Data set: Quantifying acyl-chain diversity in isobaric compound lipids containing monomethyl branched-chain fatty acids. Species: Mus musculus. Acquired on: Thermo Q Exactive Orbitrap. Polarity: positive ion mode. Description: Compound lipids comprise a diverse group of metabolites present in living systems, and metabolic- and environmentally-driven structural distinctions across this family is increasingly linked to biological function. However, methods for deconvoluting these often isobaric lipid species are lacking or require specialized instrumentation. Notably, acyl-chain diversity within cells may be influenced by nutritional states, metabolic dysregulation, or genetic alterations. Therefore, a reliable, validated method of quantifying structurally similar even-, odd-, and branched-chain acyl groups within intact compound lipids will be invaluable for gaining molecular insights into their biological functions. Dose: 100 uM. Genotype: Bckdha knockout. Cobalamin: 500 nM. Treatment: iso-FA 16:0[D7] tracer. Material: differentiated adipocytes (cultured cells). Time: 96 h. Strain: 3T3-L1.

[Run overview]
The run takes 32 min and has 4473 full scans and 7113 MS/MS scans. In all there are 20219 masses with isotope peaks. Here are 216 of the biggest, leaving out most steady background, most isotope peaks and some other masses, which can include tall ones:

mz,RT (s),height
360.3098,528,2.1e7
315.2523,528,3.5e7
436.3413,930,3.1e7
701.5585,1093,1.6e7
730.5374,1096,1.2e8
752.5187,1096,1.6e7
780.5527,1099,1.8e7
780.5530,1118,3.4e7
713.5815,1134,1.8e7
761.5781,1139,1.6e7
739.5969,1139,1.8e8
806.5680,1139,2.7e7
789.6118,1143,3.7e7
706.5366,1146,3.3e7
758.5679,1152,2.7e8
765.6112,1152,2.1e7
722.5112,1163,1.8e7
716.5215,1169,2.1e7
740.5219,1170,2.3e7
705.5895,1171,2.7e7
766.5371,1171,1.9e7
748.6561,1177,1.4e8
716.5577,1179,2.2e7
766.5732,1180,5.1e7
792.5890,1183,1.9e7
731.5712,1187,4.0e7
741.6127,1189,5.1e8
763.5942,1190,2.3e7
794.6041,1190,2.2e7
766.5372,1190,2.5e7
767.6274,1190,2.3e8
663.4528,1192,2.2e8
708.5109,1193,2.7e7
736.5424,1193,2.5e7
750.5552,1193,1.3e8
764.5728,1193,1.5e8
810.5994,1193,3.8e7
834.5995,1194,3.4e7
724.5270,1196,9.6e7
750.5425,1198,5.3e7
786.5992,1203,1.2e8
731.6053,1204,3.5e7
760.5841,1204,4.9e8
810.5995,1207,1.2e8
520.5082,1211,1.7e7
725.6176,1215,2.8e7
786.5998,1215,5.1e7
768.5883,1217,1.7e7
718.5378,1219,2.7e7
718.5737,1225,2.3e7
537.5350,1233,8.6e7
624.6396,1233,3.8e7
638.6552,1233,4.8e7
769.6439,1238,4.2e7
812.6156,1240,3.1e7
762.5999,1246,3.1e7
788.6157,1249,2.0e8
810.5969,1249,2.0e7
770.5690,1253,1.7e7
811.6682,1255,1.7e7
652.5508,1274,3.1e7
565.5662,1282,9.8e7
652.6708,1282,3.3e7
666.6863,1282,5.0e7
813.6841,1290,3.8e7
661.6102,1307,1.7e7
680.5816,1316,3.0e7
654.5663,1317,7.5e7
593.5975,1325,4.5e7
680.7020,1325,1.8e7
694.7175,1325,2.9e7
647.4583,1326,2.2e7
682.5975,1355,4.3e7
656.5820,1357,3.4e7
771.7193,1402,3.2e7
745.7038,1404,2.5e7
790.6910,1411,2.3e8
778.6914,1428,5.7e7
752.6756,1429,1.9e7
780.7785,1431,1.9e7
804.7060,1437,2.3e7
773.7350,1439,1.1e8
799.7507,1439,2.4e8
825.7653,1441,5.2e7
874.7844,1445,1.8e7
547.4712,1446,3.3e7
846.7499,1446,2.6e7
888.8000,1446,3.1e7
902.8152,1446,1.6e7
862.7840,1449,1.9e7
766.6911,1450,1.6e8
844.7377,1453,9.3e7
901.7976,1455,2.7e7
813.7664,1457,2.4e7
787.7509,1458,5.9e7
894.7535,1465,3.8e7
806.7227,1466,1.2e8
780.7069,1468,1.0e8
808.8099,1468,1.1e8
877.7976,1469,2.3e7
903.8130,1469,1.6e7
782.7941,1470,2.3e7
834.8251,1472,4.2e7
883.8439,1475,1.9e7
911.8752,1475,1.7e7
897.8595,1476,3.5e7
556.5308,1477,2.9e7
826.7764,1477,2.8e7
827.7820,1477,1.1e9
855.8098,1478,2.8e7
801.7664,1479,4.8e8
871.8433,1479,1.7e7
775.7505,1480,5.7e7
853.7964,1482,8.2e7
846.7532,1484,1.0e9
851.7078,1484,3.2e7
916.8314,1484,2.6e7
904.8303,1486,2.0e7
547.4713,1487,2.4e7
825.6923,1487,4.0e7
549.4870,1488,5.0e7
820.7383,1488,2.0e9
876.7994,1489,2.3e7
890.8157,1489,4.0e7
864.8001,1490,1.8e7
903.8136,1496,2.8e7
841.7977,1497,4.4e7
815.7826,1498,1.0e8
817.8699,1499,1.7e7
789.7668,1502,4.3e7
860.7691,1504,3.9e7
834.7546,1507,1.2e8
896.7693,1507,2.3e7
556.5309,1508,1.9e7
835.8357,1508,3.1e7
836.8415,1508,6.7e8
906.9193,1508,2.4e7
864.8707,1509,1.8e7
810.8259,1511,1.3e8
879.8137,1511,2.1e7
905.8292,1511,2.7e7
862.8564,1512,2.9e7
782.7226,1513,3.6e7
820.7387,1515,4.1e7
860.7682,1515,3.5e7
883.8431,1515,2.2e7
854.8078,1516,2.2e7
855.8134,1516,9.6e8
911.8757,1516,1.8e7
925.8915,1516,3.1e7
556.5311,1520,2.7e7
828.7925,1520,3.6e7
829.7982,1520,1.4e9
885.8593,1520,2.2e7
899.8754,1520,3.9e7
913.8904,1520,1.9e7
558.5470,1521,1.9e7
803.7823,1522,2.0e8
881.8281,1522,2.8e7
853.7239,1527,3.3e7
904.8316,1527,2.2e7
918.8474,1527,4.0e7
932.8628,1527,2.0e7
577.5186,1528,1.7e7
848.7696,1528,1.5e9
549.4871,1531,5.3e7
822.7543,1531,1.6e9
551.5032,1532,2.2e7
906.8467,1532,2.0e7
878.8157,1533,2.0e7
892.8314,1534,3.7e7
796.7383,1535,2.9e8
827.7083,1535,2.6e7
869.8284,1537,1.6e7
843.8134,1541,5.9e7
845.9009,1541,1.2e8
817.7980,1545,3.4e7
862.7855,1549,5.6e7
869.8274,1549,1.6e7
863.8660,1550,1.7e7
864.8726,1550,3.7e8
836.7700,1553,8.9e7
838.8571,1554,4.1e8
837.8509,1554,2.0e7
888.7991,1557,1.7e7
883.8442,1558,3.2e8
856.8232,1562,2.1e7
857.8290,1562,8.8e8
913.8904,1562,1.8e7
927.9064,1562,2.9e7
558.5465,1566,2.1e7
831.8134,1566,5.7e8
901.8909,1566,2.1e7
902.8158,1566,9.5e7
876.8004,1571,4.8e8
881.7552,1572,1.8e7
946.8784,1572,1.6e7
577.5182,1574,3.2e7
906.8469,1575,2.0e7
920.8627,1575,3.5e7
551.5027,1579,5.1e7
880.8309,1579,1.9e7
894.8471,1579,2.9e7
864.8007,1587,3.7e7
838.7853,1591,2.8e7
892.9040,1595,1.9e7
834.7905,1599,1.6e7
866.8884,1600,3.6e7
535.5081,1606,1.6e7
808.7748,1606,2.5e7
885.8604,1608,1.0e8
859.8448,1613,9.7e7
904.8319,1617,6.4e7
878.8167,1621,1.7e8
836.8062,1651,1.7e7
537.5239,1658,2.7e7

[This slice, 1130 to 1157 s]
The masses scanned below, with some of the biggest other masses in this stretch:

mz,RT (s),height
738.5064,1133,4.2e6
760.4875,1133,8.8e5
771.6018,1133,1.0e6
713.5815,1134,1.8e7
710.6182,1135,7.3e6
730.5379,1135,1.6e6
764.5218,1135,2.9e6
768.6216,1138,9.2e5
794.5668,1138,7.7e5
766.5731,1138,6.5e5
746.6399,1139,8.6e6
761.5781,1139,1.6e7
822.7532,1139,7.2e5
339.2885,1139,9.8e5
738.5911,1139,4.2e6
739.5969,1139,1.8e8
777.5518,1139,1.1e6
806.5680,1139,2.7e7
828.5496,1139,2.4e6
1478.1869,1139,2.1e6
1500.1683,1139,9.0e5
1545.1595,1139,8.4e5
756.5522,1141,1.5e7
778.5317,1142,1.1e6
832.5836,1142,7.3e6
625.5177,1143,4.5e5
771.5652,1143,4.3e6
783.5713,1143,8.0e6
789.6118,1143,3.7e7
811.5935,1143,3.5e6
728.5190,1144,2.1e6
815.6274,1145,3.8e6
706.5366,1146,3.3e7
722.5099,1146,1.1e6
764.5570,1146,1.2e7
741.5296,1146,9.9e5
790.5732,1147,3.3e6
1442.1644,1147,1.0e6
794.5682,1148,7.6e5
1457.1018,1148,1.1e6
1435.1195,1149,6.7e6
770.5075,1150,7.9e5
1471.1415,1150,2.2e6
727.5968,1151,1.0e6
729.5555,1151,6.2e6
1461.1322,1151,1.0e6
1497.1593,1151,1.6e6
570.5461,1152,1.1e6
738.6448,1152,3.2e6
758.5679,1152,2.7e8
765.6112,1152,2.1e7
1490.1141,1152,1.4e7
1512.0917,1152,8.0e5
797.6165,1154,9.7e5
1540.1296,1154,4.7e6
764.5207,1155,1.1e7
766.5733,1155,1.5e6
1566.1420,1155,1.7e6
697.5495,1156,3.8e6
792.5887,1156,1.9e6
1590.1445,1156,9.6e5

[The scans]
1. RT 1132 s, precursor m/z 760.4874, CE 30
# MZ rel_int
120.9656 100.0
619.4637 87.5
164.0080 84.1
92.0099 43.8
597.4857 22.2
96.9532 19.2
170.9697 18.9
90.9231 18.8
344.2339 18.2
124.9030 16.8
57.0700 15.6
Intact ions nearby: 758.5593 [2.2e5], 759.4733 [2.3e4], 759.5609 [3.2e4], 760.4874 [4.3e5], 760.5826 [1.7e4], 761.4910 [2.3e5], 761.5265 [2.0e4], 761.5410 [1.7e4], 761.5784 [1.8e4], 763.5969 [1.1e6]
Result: Ion formula probably C41H72NNaO8P+.

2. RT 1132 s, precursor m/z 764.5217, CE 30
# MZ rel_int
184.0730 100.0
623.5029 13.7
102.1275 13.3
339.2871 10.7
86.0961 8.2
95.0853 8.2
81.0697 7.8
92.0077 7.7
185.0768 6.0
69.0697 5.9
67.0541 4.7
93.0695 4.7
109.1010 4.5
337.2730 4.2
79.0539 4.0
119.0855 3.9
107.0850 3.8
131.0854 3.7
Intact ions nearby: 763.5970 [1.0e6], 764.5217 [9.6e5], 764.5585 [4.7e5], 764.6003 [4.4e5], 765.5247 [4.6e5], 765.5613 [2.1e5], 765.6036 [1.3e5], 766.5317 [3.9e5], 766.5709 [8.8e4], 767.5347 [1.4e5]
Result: Ion formula C43H75NO8P+; adduct and structure open. Likely class: Glycerophospholipids.
Fragment ions:
  623.5029: C41H67O4+
  337.2730: C21H37O3+
  184.0730: C5H15NO4P+
  109.1010: C8H13+
  102.1275: C6H16N+
  95.0853: C7H11+
  93.0695: C7H9+
  86.0961: C5H12N+
  81.0697: C6H9+
  79.0539: C6H7+
  69.0697: C5H9+
  67.0541: C5H7+

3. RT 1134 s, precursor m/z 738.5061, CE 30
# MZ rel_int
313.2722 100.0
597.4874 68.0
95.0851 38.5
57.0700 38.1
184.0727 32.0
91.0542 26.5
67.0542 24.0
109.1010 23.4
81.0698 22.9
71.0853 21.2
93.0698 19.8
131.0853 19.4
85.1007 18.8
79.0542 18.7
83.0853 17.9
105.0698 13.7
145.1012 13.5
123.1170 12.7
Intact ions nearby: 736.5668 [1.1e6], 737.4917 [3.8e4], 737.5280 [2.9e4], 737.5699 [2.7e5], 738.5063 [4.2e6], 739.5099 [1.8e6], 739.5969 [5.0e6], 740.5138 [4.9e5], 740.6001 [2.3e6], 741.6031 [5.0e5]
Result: Ion formula C41H73NO8P+; adduct and structure open. Likely class: Glycerophospholipids.
Fragment ions:
  597.4874: C39H65O4+
  313.2722: C19H37O3+
  184.0727: C5H15NO4P+
  145.1012: C11H13+
  131.0853: C10H11+
  123.1170: C9H15+
  109.1010: C8H13+
  105.0698: C8H9+
  95.0851: C7H11+
  93.0698: C7H9+
  91.0542: C7H7+
  85.1007: C6H13+
  83.0853: C6H11+
  81.0698: C6H9+
  79.0542: C6H7+
  71.0853: C5H11+
  67.0542: C5H7+
  57.0700: C4H9+

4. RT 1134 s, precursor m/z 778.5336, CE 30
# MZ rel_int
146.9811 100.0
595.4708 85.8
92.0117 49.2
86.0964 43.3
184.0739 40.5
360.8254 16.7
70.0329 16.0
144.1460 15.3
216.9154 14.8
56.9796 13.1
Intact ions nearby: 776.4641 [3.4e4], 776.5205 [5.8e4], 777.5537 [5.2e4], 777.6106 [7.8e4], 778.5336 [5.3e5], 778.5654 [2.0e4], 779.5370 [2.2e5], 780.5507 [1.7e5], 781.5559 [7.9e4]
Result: Lipid PC 34:3 (C42H78NO8P, [M+Na]+); chains and positions are not fixed. This ion alone may not settle the call.
Fragment ions:
  595.4708: C39H63O4+
  146.9811: C2H5NaO4P+
  86.0964: C5H12N+

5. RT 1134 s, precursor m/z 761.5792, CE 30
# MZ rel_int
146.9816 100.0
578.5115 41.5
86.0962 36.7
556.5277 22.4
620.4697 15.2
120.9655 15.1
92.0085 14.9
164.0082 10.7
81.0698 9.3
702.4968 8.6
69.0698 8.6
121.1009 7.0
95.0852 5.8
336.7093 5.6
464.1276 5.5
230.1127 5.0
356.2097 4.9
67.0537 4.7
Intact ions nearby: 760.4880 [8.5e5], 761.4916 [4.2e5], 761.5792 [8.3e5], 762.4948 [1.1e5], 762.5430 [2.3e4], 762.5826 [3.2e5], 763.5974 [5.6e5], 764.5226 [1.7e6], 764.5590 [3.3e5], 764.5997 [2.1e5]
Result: Ion formula probably C41H82N2O8P+. This ion alone may not settle the call. Much of the strong signal is not assigned to this ion.

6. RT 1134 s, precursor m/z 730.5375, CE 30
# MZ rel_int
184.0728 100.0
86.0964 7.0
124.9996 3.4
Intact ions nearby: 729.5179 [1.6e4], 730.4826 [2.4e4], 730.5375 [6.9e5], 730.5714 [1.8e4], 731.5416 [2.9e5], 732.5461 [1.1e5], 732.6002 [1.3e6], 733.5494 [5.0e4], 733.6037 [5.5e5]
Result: PC 32:2, C40H76NO8P, [M+H]+; phosphatidylcholine by its class-specific fragments. Sum composition; the individual chains are not resolved.
Fragment ions:
  184.0728: C5H15NO4P+
  86.0964: C5H12N+

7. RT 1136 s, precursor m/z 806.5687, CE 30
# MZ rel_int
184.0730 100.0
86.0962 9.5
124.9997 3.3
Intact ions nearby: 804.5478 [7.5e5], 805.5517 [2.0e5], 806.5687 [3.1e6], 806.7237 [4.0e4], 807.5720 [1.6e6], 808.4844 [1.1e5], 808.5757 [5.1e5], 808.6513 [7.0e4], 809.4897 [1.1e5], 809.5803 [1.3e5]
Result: PC 38:6, C46H80NO8P, [M+H]+; phosphatidylcholine by its class-specific fragments.
Fragment ions:
  184.0730: C5H15NO4P+
  86.0962: C5H12N+

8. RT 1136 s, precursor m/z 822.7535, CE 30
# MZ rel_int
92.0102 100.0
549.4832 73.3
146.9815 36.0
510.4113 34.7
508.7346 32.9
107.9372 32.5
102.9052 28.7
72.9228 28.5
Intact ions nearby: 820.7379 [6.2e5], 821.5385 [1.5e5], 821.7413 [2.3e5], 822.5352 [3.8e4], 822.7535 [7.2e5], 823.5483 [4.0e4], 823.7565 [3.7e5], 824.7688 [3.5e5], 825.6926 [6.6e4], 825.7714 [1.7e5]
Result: Ion C51H100NO6+, likely [M+NH4]+ of C51H96O6; structure open.

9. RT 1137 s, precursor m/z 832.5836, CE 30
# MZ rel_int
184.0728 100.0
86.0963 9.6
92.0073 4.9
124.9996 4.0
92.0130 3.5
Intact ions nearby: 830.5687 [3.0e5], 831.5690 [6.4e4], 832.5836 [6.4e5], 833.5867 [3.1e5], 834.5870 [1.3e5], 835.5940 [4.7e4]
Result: PC 40:7, C48H82NO8P, [M+H]+; phosphatidylcholine by its class-specific fragments.
Fragment ions:
  184.0728: C5H15NO4P+
  124.9996: C2H6O4P+
  86.0963: C5H12N+

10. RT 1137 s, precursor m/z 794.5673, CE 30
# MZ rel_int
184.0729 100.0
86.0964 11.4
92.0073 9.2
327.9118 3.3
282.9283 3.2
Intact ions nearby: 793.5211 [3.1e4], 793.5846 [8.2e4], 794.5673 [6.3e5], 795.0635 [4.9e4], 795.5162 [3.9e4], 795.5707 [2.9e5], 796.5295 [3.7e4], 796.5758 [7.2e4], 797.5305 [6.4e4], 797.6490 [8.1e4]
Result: Formula only (level 4): ion C45H81NO8P+; adduct uncertain.
Fragment ions:
  184.0729: C5H15NO4P+
  86.0964: C5H12N+

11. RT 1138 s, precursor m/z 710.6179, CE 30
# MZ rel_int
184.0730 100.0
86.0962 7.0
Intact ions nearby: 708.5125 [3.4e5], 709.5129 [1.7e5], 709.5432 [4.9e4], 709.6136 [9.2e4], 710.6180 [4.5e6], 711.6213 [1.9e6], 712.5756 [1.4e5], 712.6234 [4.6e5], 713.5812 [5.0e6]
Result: Ranked ion formulas (unconfirmed): C43H85NO4P+, score 0.18. Fragments with one fitting formula: 86.0962 C5H12N+.

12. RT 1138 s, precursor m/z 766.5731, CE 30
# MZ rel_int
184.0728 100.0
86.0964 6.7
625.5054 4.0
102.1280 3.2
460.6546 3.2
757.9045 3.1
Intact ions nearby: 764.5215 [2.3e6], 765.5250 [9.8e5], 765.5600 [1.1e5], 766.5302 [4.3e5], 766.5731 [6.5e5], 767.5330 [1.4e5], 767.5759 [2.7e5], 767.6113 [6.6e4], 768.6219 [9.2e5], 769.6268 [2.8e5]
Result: Lipid: PC O-36:5 (C44H80NO7P, [M+H]+).
Fragment ions:
  184.0728: C5H15NO4P+
  86.0964: C5H12N+

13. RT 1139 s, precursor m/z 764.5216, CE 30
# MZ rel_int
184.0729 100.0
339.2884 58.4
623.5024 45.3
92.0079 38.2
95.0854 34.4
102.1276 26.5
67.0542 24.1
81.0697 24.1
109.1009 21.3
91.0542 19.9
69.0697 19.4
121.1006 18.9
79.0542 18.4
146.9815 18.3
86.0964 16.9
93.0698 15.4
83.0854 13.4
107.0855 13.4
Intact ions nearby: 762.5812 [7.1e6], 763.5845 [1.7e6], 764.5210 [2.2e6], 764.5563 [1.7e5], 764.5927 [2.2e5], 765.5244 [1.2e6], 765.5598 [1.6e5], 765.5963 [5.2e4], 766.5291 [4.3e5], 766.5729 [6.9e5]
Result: Ion formula C43H75NO8P+; adduct and structure open. Likely class: Glycerophospholipids.
Fragment ions:
  623.5024: C41H67O4+
  339.2884: C21H39O3+
  184.0729: C5H15NO4P+
  121.1006: C9H13+
  109.1009: C8H13+
  107.0855: C8H11+
  102.1276: C6H16N+
  95.0854: C7H11+
  93.0698: C7H9+
  91.0542: C7H7+
  86.0964: C5H12N+
  83.0854: C6H11+
  81.0697: C6H9+
  79.0542: C6H7+
  69.0697: C5H9+
  67.0542: C5H7+

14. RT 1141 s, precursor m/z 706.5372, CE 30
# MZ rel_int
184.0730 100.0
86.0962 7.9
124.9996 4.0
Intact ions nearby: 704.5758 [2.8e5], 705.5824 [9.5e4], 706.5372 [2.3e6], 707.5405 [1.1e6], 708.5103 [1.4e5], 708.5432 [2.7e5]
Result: Fragments are those of a phosphatidylcholine. Mass fits PC 30:0, C38H76NO8P, as [M+H]+.
Fragment ions:
  184.0730: C5H15NO4P+
  86.0962: C5H12N+

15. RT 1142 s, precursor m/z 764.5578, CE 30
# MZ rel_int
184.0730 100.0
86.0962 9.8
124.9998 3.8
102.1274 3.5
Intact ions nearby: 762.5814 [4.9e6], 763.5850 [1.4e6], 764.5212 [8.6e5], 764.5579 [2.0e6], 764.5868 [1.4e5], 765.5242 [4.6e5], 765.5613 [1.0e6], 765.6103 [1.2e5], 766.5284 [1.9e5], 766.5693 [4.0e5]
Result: ether phosphatidylcholine; PC O-36:6; C44H78NO7P; [M+H]+.
Fragment ions:
  184.0730: C5H15NO4P+
  86.0962: C5H12N+

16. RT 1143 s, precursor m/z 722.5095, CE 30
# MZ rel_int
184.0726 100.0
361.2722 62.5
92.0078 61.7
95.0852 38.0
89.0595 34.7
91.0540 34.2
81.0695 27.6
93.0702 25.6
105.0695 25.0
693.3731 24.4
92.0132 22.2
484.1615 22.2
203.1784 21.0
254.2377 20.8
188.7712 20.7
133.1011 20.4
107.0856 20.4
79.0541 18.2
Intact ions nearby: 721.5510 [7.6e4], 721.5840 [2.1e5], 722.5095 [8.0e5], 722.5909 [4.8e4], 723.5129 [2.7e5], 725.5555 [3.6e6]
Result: Ion formula probably C41H73NO7P+. Likely class: Glycerophospholipids. A better scan would help confirm this.
Fragment ions:
  361.2722: C23H37O3+
  203.1784: C15H23+
  184.0726: C5H15NO4P+
  133.1011: C10H13+
  107.0856: C8H11+
  105.0695: C8H9+
  95.0852: C7H11+
  93.0702: C7H9+
  91.0540: C7H7+
  81.0695: C6H9+
  79.0541: C6H7+

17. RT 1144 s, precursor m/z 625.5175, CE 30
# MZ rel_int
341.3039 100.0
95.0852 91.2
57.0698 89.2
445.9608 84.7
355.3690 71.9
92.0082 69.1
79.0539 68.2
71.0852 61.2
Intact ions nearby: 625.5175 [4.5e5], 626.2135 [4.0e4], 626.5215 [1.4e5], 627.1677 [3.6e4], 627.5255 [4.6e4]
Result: Ion formula probably C41H69O4+. A better scan would help confirm this.
Fragment ions:
  341.3039: C21H41O3+
  95.0852: C7H11+
  79.0539: C6H7+
  71.0852: C5H11+
  57.0698: C4H9+

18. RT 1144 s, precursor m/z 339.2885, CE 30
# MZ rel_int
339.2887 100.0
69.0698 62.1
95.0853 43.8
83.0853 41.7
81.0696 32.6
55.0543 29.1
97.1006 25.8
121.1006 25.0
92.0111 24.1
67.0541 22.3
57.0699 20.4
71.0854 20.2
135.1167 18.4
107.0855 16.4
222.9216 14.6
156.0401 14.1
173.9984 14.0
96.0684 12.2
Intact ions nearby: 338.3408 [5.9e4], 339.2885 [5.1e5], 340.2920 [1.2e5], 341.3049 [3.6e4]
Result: Ion formula C21H39O3+; adduct and structure open. Likely class: Glycerolipids.
Fragment ions:
  339.2887: C21H39O3+ (precursor)
  135.1167: C10H15+
  121.1006: C9H13+
  107.0855: C8H11+
  97.1006: C7H13+
  95.0853: C7H11+
  83.0853: C6H11+
  81.0696: C6H9+
  71.0854: C5H11+
  69.0698: C5H9+
  67.0541: C5H7+
  57.0699: C4H9+
  55.0543: C4H7+

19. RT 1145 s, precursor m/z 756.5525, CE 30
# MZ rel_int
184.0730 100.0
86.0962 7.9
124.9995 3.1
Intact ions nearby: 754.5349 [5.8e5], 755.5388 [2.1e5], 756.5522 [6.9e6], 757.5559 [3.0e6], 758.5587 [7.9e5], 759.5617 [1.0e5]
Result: Appears at about the same time as scan 4, and together they fit one molecule, C42H78NO8P, as [M+Na]+ there and [M+H]+ here. Fragments are those of a phosphatidylcholine. Mass fits PC 34:3, C42H78NO8P, as [M+H]+.
Fragment ions:
  184.0730: C5H15NO4P+
  86.0962: C5H12N+

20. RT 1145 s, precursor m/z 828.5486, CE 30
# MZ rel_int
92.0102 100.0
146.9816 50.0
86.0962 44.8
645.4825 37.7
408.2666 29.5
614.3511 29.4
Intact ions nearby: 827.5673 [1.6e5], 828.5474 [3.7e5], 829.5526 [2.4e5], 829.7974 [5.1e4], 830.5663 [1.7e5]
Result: Elutes with scan 7, and the two masses fit one molecule, C46H80NO8P, as [M+H]+ there and [M+Na]+ here. So this ion is probably C46H80NNaO8P+.
Fragment ions:
  408.2666: C30H34N+
  146.9816: C2H5NaO4P+
  92.0102: C3H3NNaO+
  86.0962: C5H12N+

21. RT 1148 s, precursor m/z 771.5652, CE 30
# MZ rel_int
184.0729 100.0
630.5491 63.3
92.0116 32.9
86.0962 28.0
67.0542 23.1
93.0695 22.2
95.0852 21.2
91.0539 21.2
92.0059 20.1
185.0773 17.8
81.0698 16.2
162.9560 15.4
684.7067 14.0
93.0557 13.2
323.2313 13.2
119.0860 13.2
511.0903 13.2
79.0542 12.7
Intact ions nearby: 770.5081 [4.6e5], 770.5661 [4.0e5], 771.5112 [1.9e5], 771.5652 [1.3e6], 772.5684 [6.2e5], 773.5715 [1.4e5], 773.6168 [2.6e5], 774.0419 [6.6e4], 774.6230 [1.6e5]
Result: Fragments with one fitting formula: 95.0852 C7H11+, 93.0695 C7H9+, 91.0539 C7H7+, 86.0962 C5H12N+, 81.0698 C6H9+, 79.0542 C6H7+, 67.0542 C5H7+. Often a marker: 91.0539 (benzyl or tropylium); isomers are possible.

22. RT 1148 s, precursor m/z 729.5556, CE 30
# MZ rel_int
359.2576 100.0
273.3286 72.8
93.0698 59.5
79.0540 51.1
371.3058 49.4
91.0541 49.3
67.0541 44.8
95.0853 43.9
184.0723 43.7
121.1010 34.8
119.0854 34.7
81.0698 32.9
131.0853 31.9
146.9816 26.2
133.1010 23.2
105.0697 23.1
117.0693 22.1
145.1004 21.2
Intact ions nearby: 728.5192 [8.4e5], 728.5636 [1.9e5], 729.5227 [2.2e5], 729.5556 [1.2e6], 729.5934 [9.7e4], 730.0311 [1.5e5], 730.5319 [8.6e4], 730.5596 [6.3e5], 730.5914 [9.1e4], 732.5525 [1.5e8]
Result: Fragments with one fitting formula: 145.1004 C11H13+, 133.1010 C10H13+, 131.0853 C10H11+, 121.1010 C9H13+, 119.0854 C9H11+, 117.0693 C9H9+, 105.0697 C8H9+, 95.0853 C7H11+, 93.0698 C7H9+, 91.0541 C7H7+, 81.0698 C6H9+, 79.0540 C6H7+, 67.0541 C5H7+. Often a marker: 91.0541 (benzyl or tropylium); isomers are possible.

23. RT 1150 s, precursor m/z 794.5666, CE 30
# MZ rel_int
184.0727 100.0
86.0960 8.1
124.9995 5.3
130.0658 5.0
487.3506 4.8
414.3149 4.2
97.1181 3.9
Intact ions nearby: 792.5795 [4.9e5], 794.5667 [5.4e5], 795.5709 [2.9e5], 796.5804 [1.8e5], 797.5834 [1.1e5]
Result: Ion formula C45H81NO8P+; adduct and structure open. Likely class: Glycerophospholipids.
Fragment ions:
  414.3149: C30H40N+
  184.0727: C5H15NO4P+
  124.9995: C2H6O4P+
  86.0960: C5H12N+

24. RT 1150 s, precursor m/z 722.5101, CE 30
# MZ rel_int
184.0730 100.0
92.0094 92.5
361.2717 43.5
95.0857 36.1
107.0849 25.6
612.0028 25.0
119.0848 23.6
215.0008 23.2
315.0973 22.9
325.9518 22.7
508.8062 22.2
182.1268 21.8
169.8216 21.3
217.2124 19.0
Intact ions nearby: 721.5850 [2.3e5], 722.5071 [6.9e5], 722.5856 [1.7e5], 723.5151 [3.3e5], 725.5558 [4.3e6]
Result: Ion formula probably C41H73NO7P+. Likely class: Glycerophospholipids.
Fragment ions:
  361.2717: C23H37O3+
  315.0973: C14H20O6P+
  184.0730: C5H15NO4P+
  119.0848: C9H11+
  107.0849: C8H11+
  95.0857: C7H11+

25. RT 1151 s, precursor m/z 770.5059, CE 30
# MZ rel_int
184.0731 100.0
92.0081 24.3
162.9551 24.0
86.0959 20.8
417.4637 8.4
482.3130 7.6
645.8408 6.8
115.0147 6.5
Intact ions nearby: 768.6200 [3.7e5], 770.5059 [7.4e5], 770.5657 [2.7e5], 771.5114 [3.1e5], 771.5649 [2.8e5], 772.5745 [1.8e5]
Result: Ion formula probably C43H74NNaO7P+. This ion alone may not settle the call.
Fragment ions:
  86.0959: C5H12N+

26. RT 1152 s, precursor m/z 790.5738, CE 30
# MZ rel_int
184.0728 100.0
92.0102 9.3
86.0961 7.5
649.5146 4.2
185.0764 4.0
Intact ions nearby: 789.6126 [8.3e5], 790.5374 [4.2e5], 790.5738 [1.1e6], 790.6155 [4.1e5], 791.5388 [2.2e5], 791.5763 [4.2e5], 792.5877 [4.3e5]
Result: Level 3: PC O-38:7 | C46H80NO7P | [M+H]+.
Fragment ions:
  649.5146: C36H74O7P+
  184.0728: C5H15NO4P+
  86.0961: C5H12N+

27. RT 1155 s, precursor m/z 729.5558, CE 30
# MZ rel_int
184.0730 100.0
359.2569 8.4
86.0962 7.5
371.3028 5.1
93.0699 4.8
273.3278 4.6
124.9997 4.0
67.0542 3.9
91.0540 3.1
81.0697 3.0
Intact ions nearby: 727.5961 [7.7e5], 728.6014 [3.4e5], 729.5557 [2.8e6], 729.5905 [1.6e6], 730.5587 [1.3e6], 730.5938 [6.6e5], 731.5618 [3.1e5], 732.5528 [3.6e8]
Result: Ranked ion formulas (unconfirmed): C47H73N2O4+, score 0.09. Fragments with one fitting formula: 86.0962 C5H12N+.

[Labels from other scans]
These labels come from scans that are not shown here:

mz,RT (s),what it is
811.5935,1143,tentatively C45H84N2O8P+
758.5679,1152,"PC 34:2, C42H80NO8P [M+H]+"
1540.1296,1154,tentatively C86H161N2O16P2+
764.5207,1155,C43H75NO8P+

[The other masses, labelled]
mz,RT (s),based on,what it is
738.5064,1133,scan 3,C41H73NO8P+
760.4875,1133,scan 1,tentatively C41H72NNaO8P+
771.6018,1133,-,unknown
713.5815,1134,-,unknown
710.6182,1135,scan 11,unknown
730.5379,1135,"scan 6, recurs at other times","PC 32:2, C40H76NO8P [M+H]+ (perhaps background, or a peak's tail)"
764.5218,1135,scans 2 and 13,C43H75NO8P+
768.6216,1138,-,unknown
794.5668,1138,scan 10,C45H81NO8P+
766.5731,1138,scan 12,"PC O-36:5, C44H80NO7P [M+H]+"
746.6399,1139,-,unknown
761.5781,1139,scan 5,tentatively C41H82N2O8P+ (the spectrum may be mixed)
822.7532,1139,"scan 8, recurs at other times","probably C51H96O6 [M+NH4]+ (perhaps background, or a peak's tail)"
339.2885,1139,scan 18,C21H39O3+
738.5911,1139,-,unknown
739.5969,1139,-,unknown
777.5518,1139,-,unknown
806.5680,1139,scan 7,"PC 38:6, C46H80NO8P [M+H]+"
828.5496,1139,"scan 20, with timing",probably [M+Na]+ of the molecule that gives 806.5680 (PC 38:6)
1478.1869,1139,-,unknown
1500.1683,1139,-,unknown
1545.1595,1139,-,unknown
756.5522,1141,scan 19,"PC 34:3, C42H78NO8P [M+H]+"
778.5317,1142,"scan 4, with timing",probably [M+Na]+ of the molecule that gives 756.5522 (PC 34:3)
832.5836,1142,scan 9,"PC 40:7, C48H82NO8P [M+H]+"
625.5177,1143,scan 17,tentatively C41H69O4+
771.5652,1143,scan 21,unknown
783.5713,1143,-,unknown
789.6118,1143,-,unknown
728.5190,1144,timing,probably [M+Na]+ of the molecule that gives 706.5366 (PC 30:0)
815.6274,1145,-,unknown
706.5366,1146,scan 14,"PC 30:0, C38H76NO8P [M+H]+"
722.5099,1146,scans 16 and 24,tentatively C41H73NO7P+
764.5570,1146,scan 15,"PC O-36:6, C44H78NO7P [M+H]+"
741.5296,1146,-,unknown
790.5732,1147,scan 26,"PC O-38:7, C46H80NO7P [M+H]+"
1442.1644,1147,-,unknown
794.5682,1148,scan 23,C45H81NO8P+
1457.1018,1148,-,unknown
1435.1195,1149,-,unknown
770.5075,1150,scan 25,tentatively C43H74NNaO7P+
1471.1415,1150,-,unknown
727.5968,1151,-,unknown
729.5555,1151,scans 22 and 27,unknown
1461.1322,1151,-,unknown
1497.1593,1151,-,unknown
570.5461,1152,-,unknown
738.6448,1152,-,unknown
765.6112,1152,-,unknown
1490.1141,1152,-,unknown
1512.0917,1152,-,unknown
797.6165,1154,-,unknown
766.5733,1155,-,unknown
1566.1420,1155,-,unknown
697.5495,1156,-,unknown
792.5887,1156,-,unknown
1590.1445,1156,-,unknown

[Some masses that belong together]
- At 1139 s, 2 masses probably come from one molecule, PC 38:6 (C46H80NO8P): 806.5680 [M+H]+ and 828.5496 [M+Na]+.
- At 1141 s, 2 masses probably come from one molecule, PC 34:3 (C42H78NO8P): 756.5522 [M+H]+ and 778.5317 [M+Na]+.
- At 1146 s, 2 masses probably come from one molecule, PC 30:0 (C38H76NO8P): 706.5366 [M+H]+ and 728.5190 [M+Na]+.